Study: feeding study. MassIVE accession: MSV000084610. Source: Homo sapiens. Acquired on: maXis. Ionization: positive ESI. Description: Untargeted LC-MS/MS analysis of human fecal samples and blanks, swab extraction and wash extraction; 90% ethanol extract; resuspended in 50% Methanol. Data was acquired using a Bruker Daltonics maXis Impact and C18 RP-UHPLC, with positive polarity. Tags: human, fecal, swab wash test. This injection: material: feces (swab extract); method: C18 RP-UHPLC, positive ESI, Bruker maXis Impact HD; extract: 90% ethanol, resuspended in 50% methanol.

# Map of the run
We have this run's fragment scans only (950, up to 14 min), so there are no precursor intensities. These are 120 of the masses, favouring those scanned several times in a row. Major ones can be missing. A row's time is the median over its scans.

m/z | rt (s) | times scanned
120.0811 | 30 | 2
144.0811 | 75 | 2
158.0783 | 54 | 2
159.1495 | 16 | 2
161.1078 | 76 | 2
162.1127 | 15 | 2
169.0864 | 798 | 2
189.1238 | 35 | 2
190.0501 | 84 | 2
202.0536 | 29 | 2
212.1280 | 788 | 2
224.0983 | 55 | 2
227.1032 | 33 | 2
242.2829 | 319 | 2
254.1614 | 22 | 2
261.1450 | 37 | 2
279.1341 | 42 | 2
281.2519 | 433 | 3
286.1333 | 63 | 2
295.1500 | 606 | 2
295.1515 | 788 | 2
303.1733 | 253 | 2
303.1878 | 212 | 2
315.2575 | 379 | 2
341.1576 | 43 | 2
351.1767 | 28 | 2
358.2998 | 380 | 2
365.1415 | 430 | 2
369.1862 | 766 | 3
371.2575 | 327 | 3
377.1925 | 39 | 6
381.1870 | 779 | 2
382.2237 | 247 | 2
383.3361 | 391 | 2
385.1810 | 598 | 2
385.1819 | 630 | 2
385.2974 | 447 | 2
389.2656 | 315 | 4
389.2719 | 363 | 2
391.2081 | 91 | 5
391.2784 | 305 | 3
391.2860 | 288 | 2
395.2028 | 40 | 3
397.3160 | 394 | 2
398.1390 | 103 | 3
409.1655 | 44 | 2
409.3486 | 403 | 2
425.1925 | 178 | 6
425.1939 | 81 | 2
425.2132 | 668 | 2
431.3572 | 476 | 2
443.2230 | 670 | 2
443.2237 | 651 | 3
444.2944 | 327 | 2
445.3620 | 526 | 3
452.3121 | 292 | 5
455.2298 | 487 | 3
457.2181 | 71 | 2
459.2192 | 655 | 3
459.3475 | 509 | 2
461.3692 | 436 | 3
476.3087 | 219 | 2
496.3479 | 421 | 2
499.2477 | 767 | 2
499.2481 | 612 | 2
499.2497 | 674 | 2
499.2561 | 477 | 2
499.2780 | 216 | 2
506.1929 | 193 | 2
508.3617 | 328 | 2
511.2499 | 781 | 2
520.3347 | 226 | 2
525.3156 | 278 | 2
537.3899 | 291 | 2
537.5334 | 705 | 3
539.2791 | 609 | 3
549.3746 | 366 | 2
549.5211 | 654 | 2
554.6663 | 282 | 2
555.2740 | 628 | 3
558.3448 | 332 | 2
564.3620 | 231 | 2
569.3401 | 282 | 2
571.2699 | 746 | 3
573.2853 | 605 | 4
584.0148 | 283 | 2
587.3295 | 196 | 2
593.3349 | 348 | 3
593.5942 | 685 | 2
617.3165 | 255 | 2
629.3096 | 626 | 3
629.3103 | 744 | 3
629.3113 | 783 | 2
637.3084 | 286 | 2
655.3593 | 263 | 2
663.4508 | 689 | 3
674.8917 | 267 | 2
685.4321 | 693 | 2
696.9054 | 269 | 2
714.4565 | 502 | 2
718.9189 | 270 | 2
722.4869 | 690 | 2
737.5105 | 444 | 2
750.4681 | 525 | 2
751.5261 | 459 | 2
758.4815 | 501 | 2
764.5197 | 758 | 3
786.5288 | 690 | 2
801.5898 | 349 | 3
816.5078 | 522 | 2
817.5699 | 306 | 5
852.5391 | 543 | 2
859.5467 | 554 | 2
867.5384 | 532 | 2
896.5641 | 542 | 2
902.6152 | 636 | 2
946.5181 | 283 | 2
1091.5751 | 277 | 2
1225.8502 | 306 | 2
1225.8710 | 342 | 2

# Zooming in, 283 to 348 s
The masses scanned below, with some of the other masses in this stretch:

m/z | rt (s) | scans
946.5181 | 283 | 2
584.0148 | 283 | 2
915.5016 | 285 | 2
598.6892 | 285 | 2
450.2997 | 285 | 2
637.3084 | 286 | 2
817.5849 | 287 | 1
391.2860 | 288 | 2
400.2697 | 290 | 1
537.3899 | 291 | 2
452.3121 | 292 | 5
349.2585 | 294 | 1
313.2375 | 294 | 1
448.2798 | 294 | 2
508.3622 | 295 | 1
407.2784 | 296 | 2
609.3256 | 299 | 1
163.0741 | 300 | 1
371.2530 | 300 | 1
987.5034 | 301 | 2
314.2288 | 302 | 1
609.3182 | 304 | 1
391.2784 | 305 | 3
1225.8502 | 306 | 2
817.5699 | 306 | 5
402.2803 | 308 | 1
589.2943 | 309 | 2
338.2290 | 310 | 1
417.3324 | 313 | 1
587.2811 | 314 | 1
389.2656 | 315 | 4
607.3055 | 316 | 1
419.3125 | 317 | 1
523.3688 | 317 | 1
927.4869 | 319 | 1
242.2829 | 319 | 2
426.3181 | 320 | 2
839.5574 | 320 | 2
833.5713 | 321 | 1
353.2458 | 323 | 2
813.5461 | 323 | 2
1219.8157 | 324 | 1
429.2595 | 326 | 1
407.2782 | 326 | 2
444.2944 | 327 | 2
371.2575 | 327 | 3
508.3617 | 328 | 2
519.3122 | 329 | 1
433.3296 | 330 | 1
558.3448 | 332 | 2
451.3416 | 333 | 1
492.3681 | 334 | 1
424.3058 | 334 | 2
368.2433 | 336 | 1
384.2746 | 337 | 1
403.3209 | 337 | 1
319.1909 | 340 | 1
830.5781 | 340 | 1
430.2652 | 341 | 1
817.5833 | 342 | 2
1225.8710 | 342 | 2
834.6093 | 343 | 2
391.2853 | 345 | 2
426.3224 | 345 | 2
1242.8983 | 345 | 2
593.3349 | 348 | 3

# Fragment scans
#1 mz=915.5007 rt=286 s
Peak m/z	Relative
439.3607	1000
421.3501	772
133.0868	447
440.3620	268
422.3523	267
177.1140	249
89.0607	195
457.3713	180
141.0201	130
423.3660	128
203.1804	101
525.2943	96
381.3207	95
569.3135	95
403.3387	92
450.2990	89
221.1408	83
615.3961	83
Likely formula C46H74O18 ([M+H]+, ion C46H75O18+).
Peaks: 569.3135 C26H49O13+ | 525.2943 C24H45O12+ | 457.3713 C30H49O3+ | 439.3607 C30H47O2+ | 423.3660 C30H47O+ | 403.3387 C30H43+ | 221.1408 C10H21O5+ | 203.1804 C15H23+ | 177.1140 C8H17O4+ | 141.0201 C6H5O4+ | 133.0868 C6H13O3+ | 89.0607 C4H9O2+

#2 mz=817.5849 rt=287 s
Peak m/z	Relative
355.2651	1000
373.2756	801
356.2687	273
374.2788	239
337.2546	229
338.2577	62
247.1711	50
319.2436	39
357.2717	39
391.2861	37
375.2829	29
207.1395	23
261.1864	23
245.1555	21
Ion formula C48H81O10+; adduct and structure open.
Peaks: 373.2756 C24H37O3+ | 355.2651 C24H35O2+ | 337.2546 C24H33O+ | 247.1711 C16H23O2+

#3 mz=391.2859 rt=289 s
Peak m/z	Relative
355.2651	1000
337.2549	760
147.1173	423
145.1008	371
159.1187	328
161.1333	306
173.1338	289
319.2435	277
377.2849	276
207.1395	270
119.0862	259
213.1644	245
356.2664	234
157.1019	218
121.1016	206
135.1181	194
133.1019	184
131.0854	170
[M+H-H2O]+ of cholic acid (C24H40O5); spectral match. CC(CCC(=O)O)C1CCC2C3C(O)CC4CC(O)CCC4(C)C3CC(O)C12C Alternative with the same formula: 3a,4b,7a-trihydroxy-5b-cholanoic acid (CC(CCC(=O)O)C1CCC2C3C(O)CC4C(O)C(O)CCC4(C)C3CCC12C).
Peaks: 355.2651 C24H35O2+ (2 H2O lost) | 337.2549 C24H33O+ (3 H2O lost) | 319.2435 C24H31+ | 213.1644 C16H21+ | 207.1395 C13H19O2+ | 173.1338 C13H17+ | 161.1333 C12H17+ | 159.1187 C12H15+ | 157.1019 C12H13+ | 147.1173 C11H15+ | 145.1008 C11H13+ | 135.1181 C10H15+ | 133.1019 C10H13+ | 131.0854 C10H11+ | 121.1016 C9H13+ | 119.0862 C9H11+

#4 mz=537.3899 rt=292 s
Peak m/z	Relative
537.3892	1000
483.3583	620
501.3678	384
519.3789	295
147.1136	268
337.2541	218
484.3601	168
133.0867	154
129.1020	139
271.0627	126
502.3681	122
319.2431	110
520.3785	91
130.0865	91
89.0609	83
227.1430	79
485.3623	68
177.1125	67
C30H52N2O6, [M+H]+: Lys-CA or an isomer (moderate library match). C(CC(C)C1CCC2C3C(O)CC4CC(O)CCC4(C)C3CC(O)C12C)C(=O)NC(CCCCN)C(=O)O.
Peaks: 537.3892 C30H53N2O6+ precursor | 519.3789 C30H51N2O5+ (H2O lost) | 501.3678 C30H49N2O4+ (2 H2O lost) | 483.3583 C30H47N2O3+ (3 H2O lost) | 227.1430 C16H19O+ | 147.1136 C6H15N2O2+ | 130.0865 C6H12NO2+ | 129.1020 C6H13N2O+

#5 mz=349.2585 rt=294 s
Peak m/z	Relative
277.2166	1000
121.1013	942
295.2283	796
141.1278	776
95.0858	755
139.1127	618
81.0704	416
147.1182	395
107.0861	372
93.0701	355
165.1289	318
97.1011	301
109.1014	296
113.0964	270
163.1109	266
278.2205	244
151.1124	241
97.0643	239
Likely formula C18H36O6 ([M+H]+, ion C18H37O6+).
Ranked candidates for C18H36O6 [M+H]+: 9,10,12,13-Tetrahydroxyoctadecanoic acid, CCCCCC(O)C(O)CC(O)C(O)CCCCCCCC(=O)O: 0.34 | Tetrasclerol E, CCCC(O)C(O)CCC(O)C(O)CCCCCCCCC(=O)O: 0.06 | something else: 0.60
Peaks: 295.2283 C18H31O3+ (3 H2O lost) | 277.2166 C18H29O2+ | 165.1289 C11H17O+ | 163.1109 C11H15O+ | 151.1124 C10H15O+ | 147.1182 C11H15+ | 141.1278 C9H17O+ | 139.1127 C9H15O+ | 121.1013 C9H13+ | 113.0964 C7H13O+ | 109.1014 C8H13+ | 107.0861 C8H11+ | 97.1011 C7H13+ | 97.0643 C6H9O+ | 95.0858 C7H11+ | 93.0701 C7H9+ | 81.0704 C6H9+

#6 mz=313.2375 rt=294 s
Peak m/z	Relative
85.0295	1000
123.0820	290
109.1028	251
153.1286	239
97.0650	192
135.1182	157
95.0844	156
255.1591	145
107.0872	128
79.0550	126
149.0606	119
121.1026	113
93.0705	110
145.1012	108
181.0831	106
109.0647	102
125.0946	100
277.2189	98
Best ion formula, uncertain: C18H33O4+.
Peaks: 277.2189 C18H29O2+ (2 H2O lost) | 255.1591 C14H23O4+ (C4H10 lost) | 153.1286 C10H17O+ | 149.0606 C9H9O2+ | 145.1012 C11H13+ | 135.1182 C10H15+ | 121.1026 C9H13+ | 109.1028 C8H13+ | 109.0647 C7H9O+ | 107.0872 C8H11+ | 97.0650 C6H9O+ | 95.0844 C7H11+ | 93.0705 C7H9+ | 85.0295 C4H5O2+ | 79.0550 C6H7+

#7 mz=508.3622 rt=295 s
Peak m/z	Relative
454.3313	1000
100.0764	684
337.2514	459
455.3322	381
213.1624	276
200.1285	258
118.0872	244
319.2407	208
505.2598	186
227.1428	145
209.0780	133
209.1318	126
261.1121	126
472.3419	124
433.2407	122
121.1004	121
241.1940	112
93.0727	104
Likely Val-CA, CC(C)C(NC(=O)CCC(C)C1CCC2C3C(O)CC4CC(O)CCC4(C)C3CC(O)C12C)C(=O)O or a close isomer (C29H49NO6, [M+H]+). Likely class: Steroids and steroid derivatives.
Peaks: 472.3419 C29H46NO4+ (2 H2O lost) | 454.3313 C29H44NO3+ (3 H2O lost) | 261.1121 C15H17O4+ | 241.1940 C18H25+ | 227.1428 C16H19O+ | 209.1318 C16H17+ | 200.1285 C10H18NO3+ | 121.1004 C9H13+ | 118.0872 C5H12NO2+ | 100.0764 C5H10NO+

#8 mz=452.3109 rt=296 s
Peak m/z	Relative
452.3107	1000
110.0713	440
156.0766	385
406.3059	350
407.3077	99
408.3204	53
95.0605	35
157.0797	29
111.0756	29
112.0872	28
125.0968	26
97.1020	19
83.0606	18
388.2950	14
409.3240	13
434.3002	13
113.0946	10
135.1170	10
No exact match. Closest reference: FA 18:2 amide of histidine ([M+H]+ 418.3064), shifted by +34.0055 (+H2O2). That gives C24H41N3O5 ([M+H]+). Likely change: two hydroxyls across a double bond. The formula is firmer than the structure.
Peaks: 452.3107 C24H42N3O5+ precursor | 434.3002 C24H40N3O4+ (H2O lost) | 406.3059 C23H40N3O3+ (CH2O2 lost) | 156.0766 C6H10N3O2+ | 112.0872 C5H10N3+ | 110.0713 C5H8N3+ | 95.0605 C5H7N2+ | 83.0606 C4H7N2+

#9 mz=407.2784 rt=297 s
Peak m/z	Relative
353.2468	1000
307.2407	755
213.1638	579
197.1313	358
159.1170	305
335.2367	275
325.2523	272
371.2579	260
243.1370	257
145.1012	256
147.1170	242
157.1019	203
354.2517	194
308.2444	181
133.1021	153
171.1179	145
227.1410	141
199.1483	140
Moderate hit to 3-alpha-7-beta-12-keto, C12(C)CCC(O)CC1CC(O)C1C2CC(=O)C2(C)C(C(C)CCC(=O)O)CCC12; C24H38O5 as [M+H]+. The formula is firmer than the structure.
Peaks: 371.2579 C24H35O3+ (2 H2O lost) | 353.2468 C24H33O2+ (3 H2O lost) | 335.2367 C24H31O+ | 325.2523 C23H33O+ | 307.2407 C23H31+ | 213.1638 C16H21+ | 199.1483 C15H19+ | 197.1313 C15H17+ | 171.1179 C13H15+ | 159.1170 C12H15+ | 157.1019 C12H13+ | 147.1170 C11H15+ | 145.1012 C11H13+ | 133.1021 C10H13+

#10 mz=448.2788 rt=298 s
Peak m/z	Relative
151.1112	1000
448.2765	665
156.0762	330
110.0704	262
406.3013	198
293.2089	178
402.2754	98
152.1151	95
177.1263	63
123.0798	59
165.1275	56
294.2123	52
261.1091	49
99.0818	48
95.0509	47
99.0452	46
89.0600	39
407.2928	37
Formula candidates: C24H38N3O5+ 0.13. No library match.

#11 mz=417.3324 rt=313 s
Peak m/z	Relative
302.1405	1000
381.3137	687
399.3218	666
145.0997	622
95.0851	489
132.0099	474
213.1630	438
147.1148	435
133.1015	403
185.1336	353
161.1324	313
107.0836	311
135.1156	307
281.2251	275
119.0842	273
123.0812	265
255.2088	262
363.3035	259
Precursor loses H2O to 399.3218, 2 H2O to 381.3137, 3 H2O to 363.3035. No confident formula. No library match.

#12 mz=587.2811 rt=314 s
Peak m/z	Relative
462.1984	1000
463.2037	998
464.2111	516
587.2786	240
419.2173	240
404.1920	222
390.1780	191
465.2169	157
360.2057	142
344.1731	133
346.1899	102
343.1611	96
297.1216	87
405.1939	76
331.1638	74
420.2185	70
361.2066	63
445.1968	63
Likely formula C33H38N4O6 ([M+H]+, ion C33H39N4O6+).
Ranked candidates for C33H38N4O6 [M+H]+: C=CC1=C(C)C(=O)NC1=CC1=NC(=Cc2[nH]c(CC3NC(=O)C(CC)=C3C)c(C)c2CCC(=O)O)C(CCC(=O)O)=C1C (in silico): 0.12 | something else: 0.88
Peaks: 463.2037 C30H27N2O3+ | 419.2173 C22H31N2O6+ | 343.1611 C14H23N4O6+ | 297.1216 C12H17N4O5+

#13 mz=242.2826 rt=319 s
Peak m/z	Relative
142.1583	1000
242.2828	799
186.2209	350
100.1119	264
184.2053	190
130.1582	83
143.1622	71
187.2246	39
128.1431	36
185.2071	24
[M]+, C16H36N, [N+](CCCC)(CCCC)(CCCC)CCCC, Tetrabutylammonium [level 2].
Peaks: 242.2828 C16H36N+ precursor | 186.2209 C12H28N+ (C4H8 lost) | 184.2053 C12H26N+ (C4H10 lost) | 142.1583 C9H20N+ | 130.1582 C8H20N+ | 128.1431 C8H18N+ | 100.1119 C6H14N+

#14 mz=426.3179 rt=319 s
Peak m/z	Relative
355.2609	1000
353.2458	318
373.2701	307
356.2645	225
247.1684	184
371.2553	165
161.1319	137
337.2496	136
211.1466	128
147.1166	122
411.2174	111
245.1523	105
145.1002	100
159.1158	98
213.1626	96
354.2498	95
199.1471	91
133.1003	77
Best ion formula, uncertain: C24H44NO5+. This ion alone may not settle the call.

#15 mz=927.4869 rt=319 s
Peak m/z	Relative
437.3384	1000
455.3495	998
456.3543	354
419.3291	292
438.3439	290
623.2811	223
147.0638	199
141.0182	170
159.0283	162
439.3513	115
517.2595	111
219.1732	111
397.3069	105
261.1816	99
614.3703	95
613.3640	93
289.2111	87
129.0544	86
Likely formula C47H74O18 ([M+H]+, ion C47H75O18+).

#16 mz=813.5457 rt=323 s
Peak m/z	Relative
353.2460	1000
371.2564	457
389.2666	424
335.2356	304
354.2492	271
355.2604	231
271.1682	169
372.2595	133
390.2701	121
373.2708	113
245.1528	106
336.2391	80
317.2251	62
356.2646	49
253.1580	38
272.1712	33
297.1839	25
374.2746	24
Ion formula C48H77O10+; adduct and structure open.
Peaks: 389.2666 C24H37O4+ | 371.2564 C24H35O3+ | 353.2460 C24H33O2+ | 335.2356 C24H31O+ | 317.2251 C24H29+ | 271.1682 C18H23O2+ | 245.1528 C16H21O2+

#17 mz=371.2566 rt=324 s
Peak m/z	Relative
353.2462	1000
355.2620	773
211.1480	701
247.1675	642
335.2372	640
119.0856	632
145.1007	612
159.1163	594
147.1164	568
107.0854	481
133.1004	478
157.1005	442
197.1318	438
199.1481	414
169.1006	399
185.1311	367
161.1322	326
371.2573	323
Ion formula C24H35O3+; adduct and structure open. May be an in-source fragment.
Peaks: 371.2573 C24H35O3+ precursor | 353.2462 C24H33O2+ (H2O lost) | 335.2372 C24H31O+ (2 H2O lost) | 211.1480 C16H19+ | 199.1481 C15H19+ | 197.1318 C15H17+ | 169.1006 C13H13+ | 161.1322 C12H17+ | 159.1163 C12H15+ | 157.1005 C12H13+ | 147.1164 C11H15+ | 145.1007 C11H13+ | 133.1004 C10H13+ | 119.0856 C9H11+ | 107.0854 C8H11+

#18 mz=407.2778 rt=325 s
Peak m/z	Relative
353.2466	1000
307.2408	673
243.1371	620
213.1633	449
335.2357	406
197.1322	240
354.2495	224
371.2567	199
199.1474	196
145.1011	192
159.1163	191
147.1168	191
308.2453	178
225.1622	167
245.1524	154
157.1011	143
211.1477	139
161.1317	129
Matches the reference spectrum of 3-alpha-7-beta-12-keto. Formula C24H38O5, ion [M+H]+, structure CC(CCC(=O)O)C1CCC2C3C(O)CC4CC(O)CCC4(C)C3CC(=O)C12C.
Peaks: 371.2567 C24H35O3+ (2 H2O lost) | 353.2466 C24H33O2+ (3 H2O lost) | 335.2357 C24H31O+ | 307.2408 C23H31+ | 245.1524 C16H21O2+ | 213.1633 C16H21+ | 211.1477 C16H19+ | 199.1474 C15H19+ | 197.1322 C15H17+ | 161.1317 C12H17+ | 159.1163 C12H15+ | 157.1011 C12H13+ | 147.1168 C11H15+ | 145.1011 C11H13+

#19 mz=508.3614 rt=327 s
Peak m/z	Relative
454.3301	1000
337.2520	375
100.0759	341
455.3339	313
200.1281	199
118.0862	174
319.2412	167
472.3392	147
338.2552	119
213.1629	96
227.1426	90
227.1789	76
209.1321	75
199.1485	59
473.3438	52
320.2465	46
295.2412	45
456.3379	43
[M+H]+ of C29H49NO6. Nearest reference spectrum Val-CA, CC(C)C(NC(=O)CCC(C)C1CCC2C3C(O)CC4CC(O)CCC4(C)C3CC(O)C12C)C(=O)O; the fit is partial, so an isomer is as likely.
Peaks: 227.1789 C17H23+ | 227.1426 C16H19O+ | 213.1629 C16H21+ | 209.1321 C16H17+ | 200.1281 C10H18NO3+ | 199.1485 C15H19+ | 118.0862 C5H12NO2+

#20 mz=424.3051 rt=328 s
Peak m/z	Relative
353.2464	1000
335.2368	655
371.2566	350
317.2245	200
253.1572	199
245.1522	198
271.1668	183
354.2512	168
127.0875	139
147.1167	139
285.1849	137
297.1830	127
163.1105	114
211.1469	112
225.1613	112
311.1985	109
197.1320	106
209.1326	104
[M+NH4]+ of C24H38O5; best candidate, uncertain: 7-Ketodeoxycholic acid, CC(CCC(=O)O)C1CCC2C3C(=O)CC4CC(O)CCC4(C)C3CC(O)C12C.
Ranked candidates for C24H38O5 [M+NH4]+: 7-Ketodeoxycholic acid, CC(CCC(=O)O)C1CCC2C3C(=O)CC4CC(O)CCC4(C)C3CC(O)C12C: 0.63 | something else: 0.37
Peaks: 371.2566 C24H35O3+ (2 H2O + NH3 lost) | 353.2464 C24H33O2+ | 335.2368 C24H31O+ | 211.1469 C16H19+ | 209.1326 C16H17+ | 197.1320 C15H17+ | 147.1167 C11H15+

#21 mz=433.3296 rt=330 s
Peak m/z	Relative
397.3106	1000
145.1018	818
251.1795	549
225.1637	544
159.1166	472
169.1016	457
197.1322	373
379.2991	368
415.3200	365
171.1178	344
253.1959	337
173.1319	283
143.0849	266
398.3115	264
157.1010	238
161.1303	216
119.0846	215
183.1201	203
Ion formula C27H45O4+; adduct and structure open.
Peaks: 415.3200 C27H43O3+ (H2O lost) | 397.3106 C27H41O2+ (2 H2O lost) | 379.2991 C27H39O+ (3 H2O lost) | 225.1637 C17H21+ | 197.1322 C15H17+ | 173.1319 C13H17+ | 171.1178 C13H15+ | 169.1016 C13H13+ | 159.1166 C12H15+ | 157.1010 C12H13+ | 145.1018 C11H13+ | 143.0849 C11H11+ | 119.0846 C9H11+

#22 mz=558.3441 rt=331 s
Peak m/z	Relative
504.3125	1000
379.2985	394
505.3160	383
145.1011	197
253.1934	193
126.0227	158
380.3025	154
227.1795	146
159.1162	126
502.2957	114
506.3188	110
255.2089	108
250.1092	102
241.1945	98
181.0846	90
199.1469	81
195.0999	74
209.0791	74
[M+H]+ of C29H51NO7S; a weak lead is CC(CCCC(C)C1CCC2C3C(O)CC4CC(O)CCC4(C)C3CC(O)C12C)C(=O)NCCS(=O)(=O)O or something close to it. Likely class: Steroids and steroid derivatives.
Ranked candidates for C29H51NO7S [M+H]+: CC(CCCC(C)C1CCC2C3C(O)CC4CC(O)CCC4(C)C3CC(O)C12C)C(=O)NCCS(=O)(=O)O: 0.40 | CC(CCCC(C)C1CCC2C3C(O)CC4CC(O)CC(O)C4(C)C3CCC12C)C(=O)NCCS(=O)(=O)O: 0.06 | something else: 0.54
Peaks: 379.2985 C27H39O+ | 250.1092 C13H16NO4+ | 241.1945 C18H25+ | 227.1795 C17H23+ | 159.1162 C12H15+ | 145.1011 C11H13+ | 126.0227 C2H8NO3S+

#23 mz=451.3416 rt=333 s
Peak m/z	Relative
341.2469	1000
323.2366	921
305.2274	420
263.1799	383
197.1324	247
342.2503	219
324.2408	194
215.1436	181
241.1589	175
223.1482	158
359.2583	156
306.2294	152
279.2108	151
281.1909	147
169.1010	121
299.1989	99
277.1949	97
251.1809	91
Likely formula C27H46O5 ([M+H]+, ion C27H47O5+). Much of the strong signal is not assigned to this ion.

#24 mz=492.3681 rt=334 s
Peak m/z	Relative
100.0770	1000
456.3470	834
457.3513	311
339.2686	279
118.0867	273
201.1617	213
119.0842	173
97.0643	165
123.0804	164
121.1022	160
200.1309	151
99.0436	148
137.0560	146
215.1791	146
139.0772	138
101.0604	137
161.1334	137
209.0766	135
Ion formula C29H50NO5+; adduct and structure open.
Ranked candidates for C29H49NO5 [M+H]+: CCOC(=O)CCNC(=O)CCC(C)C1CCC2C3C(O)CC4CC(O)CCC4(C)C3CCC12C: 0.04 | Val-DCA, CC(C)C(NC(=O)CCC(C)C1CCC2C3CCC4CC(O)CCC4(C)C3CC(O)C12C)C(=O)O: 0.03 | CCC(NC(=O)CCC(C)C1CCC2C3C(O)CC4CC(O)CCC4(C)C3CCC12C)C(=O)OC: 0.03 | something else: 0.90
Peaks: 456.3470 C29H46NO3+ (2 H2O lost) | 215.1791 C16H23+ | 161.1334 C12H17+ | 139.0772 C8H11O2+ | 121.1022 C9H13+ | 118.0867 C5H12NO2+ | 101.0604 C5H9O2+ | 100.0770 C5H10NO+ | 99.0436 C5H7O2+ | 97.0643 C6H9O+

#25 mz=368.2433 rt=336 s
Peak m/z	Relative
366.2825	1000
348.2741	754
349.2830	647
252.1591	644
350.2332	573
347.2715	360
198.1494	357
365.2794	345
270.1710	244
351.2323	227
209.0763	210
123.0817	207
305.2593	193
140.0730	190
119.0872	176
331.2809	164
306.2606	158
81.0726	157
Best ion formula, uncertain: C20H34NO5+.

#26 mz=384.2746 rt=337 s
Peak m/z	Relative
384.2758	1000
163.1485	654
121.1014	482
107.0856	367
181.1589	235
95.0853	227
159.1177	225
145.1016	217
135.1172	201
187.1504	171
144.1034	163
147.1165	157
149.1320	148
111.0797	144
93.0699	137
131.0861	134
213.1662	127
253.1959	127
Best ion formula, uncertain: C21H38NO5+.
Peaks: 384.2758 C21H38NO5+ precursor | 253.1959 C19H25+ | 187.1504 C14H19+ | 181.1589 C12H21O+ | 163.1485 C12H19+ | 159.1177 C12H15+ | 149.1320 C11H17+ | 147.1165 C11H15+ | 145.1016 C11H13+ | 144.1034 C7H14NO2+ | 135.1172 C10H15+ | 131.0861 C10H11+ | 121.1014 C9H13+ | 111.0797 C7H11O+ | 107.0856 C8H11+ | 95.0853 C7H11+ | 93.0699 C7H9+

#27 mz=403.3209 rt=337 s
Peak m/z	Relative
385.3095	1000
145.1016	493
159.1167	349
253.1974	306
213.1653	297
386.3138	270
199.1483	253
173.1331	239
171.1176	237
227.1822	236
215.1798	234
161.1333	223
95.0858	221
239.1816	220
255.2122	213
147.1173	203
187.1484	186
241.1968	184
Level 2: C26H46O5 | [M+H-2H2O]+ | CC(CCC(O)CCO)C1CCC2C3C(O)CC4CC(O)CCC4(C)C3CC(O)C12C.
Peaks: 385.3095 C26H41O2+ (H2O lost) | 255.2122 C19H27+ | 241.1968 C18H25+ | 227.1822 C17H23+ | 215.1798 C16H23+ | 213.1653 C16H21+ | 199.1483 C15H19+ | 187.1484 C14H19+ | 173.1331 C13H17+ | 171.1176 C13H15+ | 161.1333 C12H17+ | 159.1167 C12H15+ | 147.1173 C11H15+ | 145.1016 C11H13+ | 95.0858 C7H11+

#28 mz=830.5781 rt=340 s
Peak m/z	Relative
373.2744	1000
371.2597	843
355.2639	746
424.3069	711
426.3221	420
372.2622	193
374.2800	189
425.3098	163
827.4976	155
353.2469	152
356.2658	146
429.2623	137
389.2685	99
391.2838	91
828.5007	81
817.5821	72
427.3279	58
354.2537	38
Likely 3-Dehydrocholic acid, CC(CCC(=O)O)C1CCC2C3C(O)CC4CC(=O)CCC4(C)C3CC(O)C12C or a close isomer (C24H38O5, [2M+NH4]+). Likely class: Steroids and steroid derivatives. This ion alone may not settle the call.
Peaks: 426.3221 C24H44NO5+ | 424.3069 C24H42NO5+ | 391.2838 C24H39O4+ | 389.2685 C24H37O4+ | 373.2744 C24H37O3+ | 371.2597 C24H35O3+ | 355.2639 C24H35O2+ | 353.2469 C24H33O2+

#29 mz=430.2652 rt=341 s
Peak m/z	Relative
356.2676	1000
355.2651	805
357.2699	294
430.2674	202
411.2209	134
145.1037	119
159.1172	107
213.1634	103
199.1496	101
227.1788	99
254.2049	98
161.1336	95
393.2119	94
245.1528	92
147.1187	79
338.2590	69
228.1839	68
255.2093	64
Precursor loses C2H2O3 to 356.2676. Fragments with one fitting formula: 161.1336 C12H17+, 159.1172 C12H15+. No confident formula. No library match.

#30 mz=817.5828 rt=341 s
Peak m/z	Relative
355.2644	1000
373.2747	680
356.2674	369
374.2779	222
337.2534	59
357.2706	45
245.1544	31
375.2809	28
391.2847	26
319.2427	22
Ion formula C48H81O10+; adduct and structure open. Likely class: Steroids and steroid derivatives.
Peaks: 373.2747 C24H37O3+ | 355.2644 C24H35O2+ | 337.2534 C24H33O+

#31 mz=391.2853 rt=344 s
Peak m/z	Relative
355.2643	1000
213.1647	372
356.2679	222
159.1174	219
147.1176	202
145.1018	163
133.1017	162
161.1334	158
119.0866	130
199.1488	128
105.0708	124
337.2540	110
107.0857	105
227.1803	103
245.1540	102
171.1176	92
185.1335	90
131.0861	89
cholic acid, C24H40O5, [M+H-H2O]+, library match (level 2). SMILES CC(CCC(=O)O)C1CCC2C3C(O)CC4CC(O)CCC4(C)C3CC(O)C12C.
Peaks: 355.2643 C24H35O2+ (2 H2O lost) | 337.2540 C24H33O+ (3 H2O lost) | 245.1540 C16H21O2+ | 227.1803 C17H23+ | 213.1647 C16H21+ | 199.1488 C15H19+ | 185.1335 C14H17+ | 171.1176 C13H15+ | 161.1334 C12H17+ | 159.1174 C12H15+ | 147.1176 C11H15+ | 145.1018 C11H13+ | 133.1017 C10H13+ | 131.0861 C10H11+ | 119.0866 C9H11+ | 107.0857 C8H11+ | 105.0708 C8H9+

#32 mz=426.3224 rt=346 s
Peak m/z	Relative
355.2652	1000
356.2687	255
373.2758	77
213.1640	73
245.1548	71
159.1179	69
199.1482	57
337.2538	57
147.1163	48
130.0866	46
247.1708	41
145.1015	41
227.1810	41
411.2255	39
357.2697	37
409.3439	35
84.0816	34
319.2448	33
Appears at about the same time as scan 31, and together they fit one molecule, C24H40O5, as [M+H-H2O]+ there and [M+NH4]+ here. Level 3: C24H40O5 | [M+NH4]+ | cholic acid or isomer | CC(CCC(=O)O)C1CCC2C3C(O)CC4CC(O)CCC4(C)C3CC(O)C12C.
Peaks: 373.2758 C24H37O3+ (2 H2O + NH3 lost) | 355.2652 C24H35O2+ | 337.2538 C24H33O+ | 227.1810 C17H23+ | 213.1640 C16H21+ | 199.1482 C15H19+ | 159.1179 C12H15+ | 147.1163 C11H15+ | 145.1015 C11H13+

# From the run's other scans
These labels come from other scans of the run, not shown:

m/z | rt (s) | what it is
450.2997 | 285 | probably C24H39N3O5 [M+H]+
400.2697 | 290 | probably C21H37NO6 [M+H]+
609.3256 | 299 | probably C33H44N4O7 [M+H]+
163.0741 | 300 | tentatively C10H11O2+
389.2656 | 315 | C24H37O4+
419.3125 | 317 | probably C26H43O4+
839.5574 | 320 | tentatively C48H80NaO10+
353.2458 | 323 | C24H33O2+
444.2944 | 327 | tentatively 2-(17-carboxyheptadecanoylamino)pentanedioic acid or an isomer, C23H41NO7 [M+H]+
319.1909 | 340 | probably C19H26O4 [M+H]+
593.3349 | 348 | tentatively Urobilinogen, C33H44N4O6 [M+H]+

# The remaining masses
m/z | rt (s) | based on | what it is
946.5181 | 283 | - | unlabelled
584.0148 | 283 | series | probably an ethoxylated polymer, one of a series with steps of C2H4O
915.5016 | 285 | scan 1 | probably C46H74O18 [M+H]+
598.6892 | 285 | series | probably an ethoxylated polymer, one of a series with steps of C2H4O
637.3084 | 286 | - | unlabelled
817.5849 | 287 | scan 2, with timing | probably [2M+H]+ of the molecule that gives 391.2860 (putatively cholic acid or an isomer)
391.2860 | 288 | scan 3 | putatively cholic acid or an isomer, C24H40O5 [M+H-H2O]+
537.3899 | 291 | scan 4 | tentatively Lys-CA or an isomer, C30H52N2O6 [M+H]+
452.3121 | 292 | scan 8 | probably C24H41N3O5 [M+H]+
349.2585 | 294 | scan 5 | probably C18H36O6 [M+H]+
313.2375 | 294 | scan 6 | tentatively C18H33O4+
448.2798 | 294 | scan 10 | unlabelled
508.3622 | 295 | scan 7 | likely Val-CA or an isomer, C29H49NO6 [M+H]+
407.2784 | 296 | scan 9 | tentatively 3-alpha-7-beta-12-keto or an isomer, C24H38O5 [M+H]+
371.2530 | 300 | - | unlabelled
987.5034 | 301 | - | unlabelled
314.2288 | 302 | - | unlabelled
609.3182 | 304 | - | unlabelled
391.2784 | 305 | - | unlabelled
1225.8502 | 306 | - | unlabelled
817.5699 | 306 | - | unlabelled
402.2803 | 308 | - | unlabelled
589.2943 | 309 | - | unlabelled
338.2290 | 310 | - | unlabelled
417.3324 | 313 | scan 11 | unlabelled
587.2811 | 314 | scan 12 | probably C33H38N4O6 [M+H]+
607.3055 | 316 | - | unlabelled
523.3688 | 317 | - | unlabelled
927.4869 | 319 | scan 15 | probably C47H74O18 [M+H]+
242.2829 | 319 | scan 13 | putatively Tetrabutylammonium, C16H36N [M]+, usually a lab contaminant
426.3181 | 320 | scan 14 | tentatively C24H44NO5+
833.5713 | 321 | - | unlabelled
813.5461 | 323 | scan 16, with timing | probably [2M+H]+ of the molecule that gives 407.2782 (putatively 3-alpha-7-beta-12-keto)
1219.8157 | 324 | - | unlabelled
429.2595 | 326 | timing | probably [M+Na]+ of the molecule that gives 407.2782 (putatively 3-alpha-7-beta-12-keto)
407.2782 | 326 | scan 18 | putatively 3-alpha-7-beta-12-keto, C24H38O5 [M+H]+
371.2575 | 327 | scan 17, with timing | probably [M+H-2H2O]+ of the molecule that gives 407.2782 (putatively 3-alpha-7-beta-12-keto)
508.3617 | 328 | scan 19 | tentatively Val-CA or an isomer, C29H49NO6 [M+H]+
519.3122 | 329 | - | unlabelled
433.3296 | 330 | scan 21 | C27H45O4+
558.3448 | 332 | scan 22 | tentatively CC(CCCC(C)C1CCC2C3C(O)CC4CC(O)CCC4(C)C3CC(O)C12C)C(=O)NCCS(=O)(=O)O or an isomer, C29H51NO7S [M+H]+
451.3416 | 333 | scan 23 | probably C27H46O5 [M+H]+ (the spectrum may be mixed)
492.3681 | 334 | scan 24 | C29H50NO5+
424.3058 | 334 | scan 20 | tentatively 7-Ketodeoxycholic acid, C24H38O5 [M+NH4]+
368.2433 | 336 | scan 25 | tentatively C20H34NO5+
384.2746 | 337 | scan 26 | tentatively C21H38NO5+
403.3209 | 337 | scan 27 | putatively CC(CCC(O)CCO)C1CCC2C3C(O)CC4CC(O)CCC4(C)C3CC(O)C12C, C26H46O5 [M+H-2H2O]+
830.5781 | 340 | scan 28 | likely 3-Dehydrocholic acid or an isomer, C24H38O5 [2M+NH4]+
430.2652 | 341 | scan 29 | unlabelled
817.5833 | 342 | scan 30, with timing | probably [2M+H]+ of the molecule that gives 391.2853 (putatively cholic acid)
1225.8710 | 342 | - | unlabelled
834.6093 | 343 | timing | probably [2M+NH4]+ of the molecule that gives 391.2853 (putatively cholic acid)
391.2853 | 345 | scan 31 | putatively cholic acid, C24H40O5 [M+H-H2O]+
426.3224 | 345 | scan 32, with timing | probably [M+NH4]+ of the molecule that gives 391.2853 (putatively cholic acid)
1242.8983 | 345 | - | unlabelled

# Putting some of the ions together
- At 288 s, 2 masses probably come from one molecule, putatively cholic acid or an isomer (C24H40O5): 391.2860 [M+H-H2O]+ and 817.5849 [2M+H]+.
- At 326 s, 4 masses probably come from one molecule, putatively 3-alpha-7-beta-12-keto (C24H38O5): 407.2782 [M+H]+, 429.2595 [M+Na]+, 371.2575 [M+H-2H2O]+ and 813.5461 [2M+H]+.
- At 345 s, 4 masses probably come from one molecule, putatively cholic acid (C24H40O5): 391.2853 [M+H-H2O]+, 426.3224 [M+NH4]+, 817.5833 [2M+H]+ and 834.6093 [2M+NH4]+.